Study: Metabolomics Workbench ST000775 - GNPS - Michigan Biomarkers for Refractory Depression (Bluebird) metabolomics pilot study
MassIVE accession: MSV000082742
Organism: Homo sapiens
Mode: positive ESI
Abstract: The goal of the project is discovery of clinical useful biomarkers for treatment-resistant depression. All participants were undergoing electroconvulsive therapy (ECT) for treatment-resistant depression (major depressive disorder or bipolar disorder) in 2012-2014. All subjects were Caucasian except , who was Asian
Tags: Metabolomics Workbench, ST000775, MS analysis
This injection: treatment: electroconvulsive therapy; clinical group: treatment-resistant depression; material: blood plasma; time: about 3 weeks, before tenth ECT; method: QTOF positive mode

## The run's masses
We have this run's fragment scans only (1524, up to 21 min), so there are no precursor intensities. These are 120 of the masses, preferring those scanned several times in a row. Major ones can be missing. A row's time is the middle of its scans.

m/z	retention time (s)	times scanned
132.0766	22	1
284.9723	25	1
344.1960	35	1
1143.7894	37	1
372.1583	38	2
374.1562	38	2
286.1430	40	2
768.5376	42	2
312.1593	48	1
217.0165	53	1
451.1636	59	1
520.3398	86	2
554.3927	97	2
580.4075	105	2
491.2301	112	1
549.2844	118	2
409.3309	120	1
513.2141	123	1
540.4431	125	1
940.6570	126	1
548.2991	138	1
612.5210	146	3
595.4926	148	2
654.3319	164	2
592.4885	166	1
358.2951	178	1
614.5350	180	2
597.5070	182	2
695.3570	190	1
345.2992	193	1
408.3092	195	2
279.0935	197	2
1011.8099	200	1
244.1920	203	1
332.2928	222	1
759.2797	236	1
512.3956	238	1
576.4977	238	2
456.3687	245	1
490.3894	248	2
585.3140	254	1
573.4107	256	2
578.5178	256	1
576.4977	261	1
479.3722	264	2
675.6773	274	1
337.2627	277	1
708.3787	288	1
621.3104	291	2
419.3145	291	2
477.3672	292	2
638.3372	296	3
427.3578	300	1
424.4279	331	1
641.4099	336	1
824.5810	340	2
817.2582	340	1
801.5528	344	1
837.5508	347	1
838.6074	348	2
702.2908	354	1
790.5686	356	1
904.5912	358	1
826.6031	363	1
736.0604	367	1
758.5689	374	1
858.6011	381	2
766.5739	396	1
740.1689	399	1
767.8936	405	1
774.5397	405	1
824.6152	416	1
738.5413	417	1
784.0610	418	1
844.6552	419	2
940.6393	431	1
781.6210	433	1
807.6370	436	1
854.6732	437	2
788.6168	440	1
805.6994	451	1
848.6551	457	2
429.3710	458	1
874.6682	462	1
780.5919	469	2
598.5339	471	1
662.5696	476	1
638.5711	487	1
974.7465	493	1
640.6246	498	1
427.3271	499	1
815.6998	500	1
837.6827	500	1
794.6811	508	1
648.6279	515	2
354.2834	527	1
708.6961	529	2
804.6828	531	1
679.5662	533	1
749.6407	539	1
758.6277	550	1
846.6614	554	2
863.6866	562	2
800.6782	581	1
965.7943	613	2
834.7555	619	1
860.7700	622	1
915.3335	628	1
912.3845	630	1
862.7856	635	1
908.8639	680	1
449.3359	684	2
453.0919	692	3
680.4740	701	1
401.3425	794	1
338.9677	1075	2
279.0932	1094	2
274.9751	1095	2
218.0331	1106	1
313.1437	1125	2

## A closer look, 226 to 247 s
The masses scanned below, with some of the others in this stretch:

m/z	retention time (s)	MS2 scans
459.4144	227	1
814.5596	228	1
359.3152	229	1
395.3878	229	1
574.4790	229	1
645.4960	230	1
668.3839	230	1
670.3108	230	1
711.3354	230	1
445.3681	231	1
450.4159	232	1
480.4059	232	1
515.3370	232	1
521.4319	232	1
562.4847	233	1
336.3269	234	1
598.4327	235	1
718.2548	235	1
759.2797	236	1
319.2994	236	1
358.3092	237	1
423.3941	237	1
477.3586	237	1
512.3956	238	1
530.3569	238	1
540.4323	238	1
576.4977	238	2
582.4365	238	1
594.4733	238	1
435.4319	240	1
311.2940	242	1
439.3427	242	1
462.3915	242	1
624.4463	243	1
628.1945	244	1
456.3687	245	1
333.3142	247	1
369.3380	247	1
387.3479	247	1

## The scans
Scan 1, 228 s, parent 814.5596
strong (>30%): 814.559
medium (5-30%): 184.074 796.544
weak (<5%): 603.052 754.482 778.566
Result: Ion formula probably C44H81NO10P+. This scan alone may not settle the call.

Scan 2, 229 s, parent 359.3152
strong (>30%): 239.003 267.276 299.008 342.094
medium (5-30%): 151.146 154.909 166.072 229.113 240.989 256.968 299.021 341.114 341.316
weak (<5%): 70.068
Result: Ion formula probably C21H43O4+. This scan alone may not settle the call.

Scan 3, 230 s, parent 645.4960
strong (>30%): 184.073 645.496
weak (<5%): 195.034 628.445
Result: sphingomyelin; SM 30:2;O2; C35H69N2O6P; [M+H]+. Sum composition; the individual chains are not resolved.

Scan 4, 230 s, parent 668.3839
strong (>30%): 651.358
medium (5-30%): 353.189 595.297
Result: Precursor loses NH3 to 651.358. Formula candidates: C35H60NO7P2+, score 0.33. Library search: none.

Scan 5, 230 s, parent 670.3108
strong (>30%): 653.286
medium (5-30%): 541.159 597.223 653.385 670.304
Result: Precursor loses NH3 to 653.286. Formula candidates: C36H45N3NaO8+, score 0.13. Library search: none.

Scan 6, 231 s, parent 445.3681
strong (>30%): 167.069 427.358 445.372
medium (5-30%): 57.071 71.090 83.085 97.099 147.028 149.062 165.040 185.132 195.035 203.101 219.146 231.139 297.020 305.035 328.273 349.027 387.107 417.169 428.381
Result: Precursor loses H2O to 427.358. Low-mass fragments fit 57.071 C4H9+. No confident formula. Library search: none.

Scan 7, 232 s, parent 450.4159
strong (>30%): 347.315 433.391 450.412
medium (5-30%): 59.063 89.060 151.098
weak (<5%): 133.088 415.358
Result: Precursor loses NH3 to 433.391. Ion formula probably C25H56NO5+.

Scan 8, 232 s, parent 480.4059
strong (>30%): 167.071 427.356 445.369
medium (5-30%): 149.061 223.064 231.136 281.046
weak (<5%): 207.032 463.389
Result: C29H54NO4+; most likely C29H50O4 as [M+NH4]+. No structure assigned.
Chance of each structure for C29H50O4 [M+NH4]+: Alpha-Tocospiro A, CC(=O)C1(O)C(C)=C(C)C(=O)C12CCC(C)(CCCC(C)CCCC(C)CCCC(C)C)O2 (11%) | Cc1c(C)c2c(c(C(O)O)c1O)CCC(C)(CCCC(C)CCCC(C)CCCC(C)C)O2 (8%) | CC1=C(C)C(=O)C2(CCC(C)(O)CCCC(C)CCCC(C)CCCC(C)C)OC2(C)C1=O (5%) | CC1=C(C)C(=O)C(CCC(C)(O)CCCC(C)CCCC(C)CCCC(C)CO)=C(C)C1=O (5%) | not listed (71%)

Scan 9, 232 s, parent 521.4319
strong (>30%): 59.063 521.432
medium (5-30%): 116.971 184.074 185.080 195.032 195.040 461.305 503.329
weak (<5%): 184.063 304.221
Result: The ion is C31H57N2O4+. Another ion of the same compound would help confirm this.

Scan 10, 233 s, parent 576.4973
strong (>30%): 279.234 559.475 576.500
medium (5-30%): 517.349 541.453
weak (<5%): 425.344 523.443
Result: Formula candidates: C36H66NO4+, score 0.83. If right, neutral C36H62O4, [M+NH4]+. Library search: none.

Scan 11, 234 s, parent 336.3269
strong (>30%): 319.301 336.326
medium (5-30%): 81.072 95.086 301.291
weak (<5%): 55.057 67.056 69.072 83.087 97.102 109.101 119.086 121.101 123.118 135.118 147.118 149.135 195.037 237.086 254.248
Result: The ion is C22H42NO+.

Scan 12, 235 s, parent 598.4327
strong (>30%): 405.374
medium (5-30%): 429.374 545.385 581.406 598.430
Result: C33H60NO8+; most likely C33H56O8 as [M+NH4]+. No structure assigned.
Chance of each structure for C33H56O8 [M+NH4]+: CCCCCCCCCCCCCCCCCCCCCc1cc(O)cc(OC2OC(C(=O)O)C(O)C(O)C2O)c1 (in silico) (21%) | not listed (79%)

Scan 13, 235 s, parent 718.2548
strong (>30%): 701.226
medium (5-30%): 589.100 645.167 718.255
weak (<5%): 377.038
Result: Formula candidates: C29H45NNaO18+, score 0.13. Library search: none.

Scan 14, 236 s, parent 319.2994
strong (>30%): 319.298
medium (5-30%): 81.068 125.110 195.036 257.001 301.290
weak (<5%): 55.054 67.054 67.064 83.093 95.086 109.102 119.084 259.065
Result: Precursor loses H2O to 301.290. Low-mass fragments fit 109.102 C8H13+, 95.086 C7H11+, 67.054 C5H7+. No confident formula. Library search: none.

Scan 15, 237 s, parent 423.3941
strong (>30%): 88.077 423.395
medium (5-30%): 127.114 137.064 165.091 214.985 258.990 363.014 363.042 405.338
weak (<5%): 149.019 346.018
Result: Low-mass fragments fit 88.077 C4H10NO+. Formula candidates: C26H51N2O2+, score 0.37. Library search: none.

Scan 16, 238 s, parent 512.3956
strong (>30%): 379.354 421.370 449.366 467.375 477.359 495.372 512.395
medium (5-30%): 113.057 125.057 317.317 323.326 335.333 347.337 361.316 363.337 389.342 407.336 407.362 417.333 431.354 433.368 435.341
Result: Precursor loses NH3 to 495.372, H2O + NH3 to 477.359, CH3NO to 467.375. No confident formula. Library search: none.

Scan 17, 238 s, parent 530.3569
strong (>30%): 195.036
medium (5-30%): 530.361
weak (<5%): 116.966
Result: Formula candidates: C26H54NNaO6P+, score 0.13. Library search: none.

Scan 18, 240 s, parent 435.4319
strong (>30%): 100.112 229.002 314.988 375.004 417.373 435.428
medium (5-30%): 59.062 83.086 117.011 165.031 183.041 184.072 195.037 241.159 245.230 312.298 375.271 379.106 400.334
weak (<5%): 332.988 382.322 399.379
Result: Low-mass fragments fit 100.112 C6H14N+, 83.086 C6H11+. No confident formula. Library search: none.

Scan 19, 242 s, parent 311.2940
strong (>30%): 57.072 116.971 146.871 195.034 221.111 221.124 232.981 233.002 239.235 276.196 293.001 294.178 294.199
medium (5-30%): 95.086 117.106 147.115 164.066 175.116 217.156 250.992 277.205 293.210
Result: Low-mass fragments fit 95.086 C7H11+. No confident formula. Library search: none.

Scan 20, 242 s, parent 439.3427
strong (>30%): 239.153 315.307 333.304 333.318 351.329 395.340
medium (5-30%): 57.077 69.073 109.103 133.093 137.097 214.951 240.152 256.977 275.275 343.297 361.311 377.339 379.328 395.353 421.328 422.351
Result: Precursor loses CO2 to 395.353. Ion formula probably C26H47O5+. This scan alone may not settle the call.

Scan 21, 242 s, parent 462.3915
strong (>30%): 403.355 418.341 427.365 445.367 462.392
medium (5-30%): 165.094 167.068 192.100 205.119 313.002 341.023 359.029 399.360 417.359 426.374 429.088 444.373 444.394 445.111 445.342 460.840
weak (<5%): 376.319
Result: Precursor loses NH3 to 445.367. Formula candidates: C24H52N3O5+, score 0.71. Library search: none.

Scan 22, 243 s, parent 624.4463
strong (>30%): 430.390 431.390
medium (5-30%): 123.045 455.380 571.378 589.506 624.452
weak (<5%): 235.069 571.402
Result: The ion is C35H62NO8+.

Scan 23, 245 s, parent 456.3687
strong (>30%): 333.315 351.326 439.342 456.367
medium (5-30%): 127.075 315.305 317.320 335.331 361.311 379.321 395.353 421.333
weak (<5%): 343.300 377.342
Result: C26H50NO5+; most likely C26H46O5 as [M+NH4]+. No structure assigned.
Chance of each structure for C26H46O5 [M+NH4]+: CCCCCCCCCCCCCCCCCC=C1CC(CO)(COC(C)=O)OC1=O (46%) | not listed (54%)

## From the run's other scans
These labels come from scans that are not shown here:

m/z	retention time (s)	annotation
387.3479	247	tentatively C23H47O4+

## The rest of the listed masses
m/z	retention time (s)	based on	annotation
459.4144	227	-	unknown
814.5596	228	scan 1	tentatively C44H81NO10P+
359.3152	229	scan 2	tentatively C21H43O4+
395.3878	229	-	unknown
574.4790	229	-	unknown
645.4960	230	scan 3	SM 30:2;O2, C35H69N2O6P [M+H]+
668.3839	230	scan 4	unknown
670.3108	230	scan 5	unknown
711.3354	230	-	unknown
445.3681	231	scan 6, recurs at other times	unknown (perhaps background, or a peak's tail)
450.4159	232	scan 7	tentatively C25H56NO5+
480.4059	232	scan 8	probably C29H50O4 [M+NH4]+
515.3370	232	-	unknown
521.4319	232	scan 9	probably C31H57N2O4+
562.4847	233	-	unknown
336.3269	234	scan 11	C22H42NO+
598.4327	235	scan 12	probably C33H56O8 [M+NH4]+
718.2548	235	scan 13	unknown
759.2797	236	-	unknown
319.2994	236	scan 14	unknown
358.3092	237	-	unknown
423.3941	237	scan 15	unknown
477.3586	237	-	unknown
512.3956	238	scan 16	unknown
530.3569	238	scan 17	unknown
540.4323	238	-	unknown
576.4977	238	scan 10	unknown
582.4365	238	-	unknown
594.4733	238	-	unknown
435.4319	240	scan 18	unknown
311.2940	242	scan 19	unknown
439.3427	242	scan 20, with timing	probably [M+H]+ of the molecule that gives 456.3687 (C26H46O5)
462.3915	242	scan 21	unknown
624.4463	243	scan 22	C35H62NO8+
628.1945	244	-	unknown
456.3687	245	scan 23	probably C26H46O5 [M+NH4]+
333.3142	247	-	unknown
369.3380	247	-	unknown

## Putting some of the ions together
- At 245 s, 2 masses probably come from one molecule, C26H46O5: 456.3687 [M+NH4]+ and 439.3427 [M+H]+.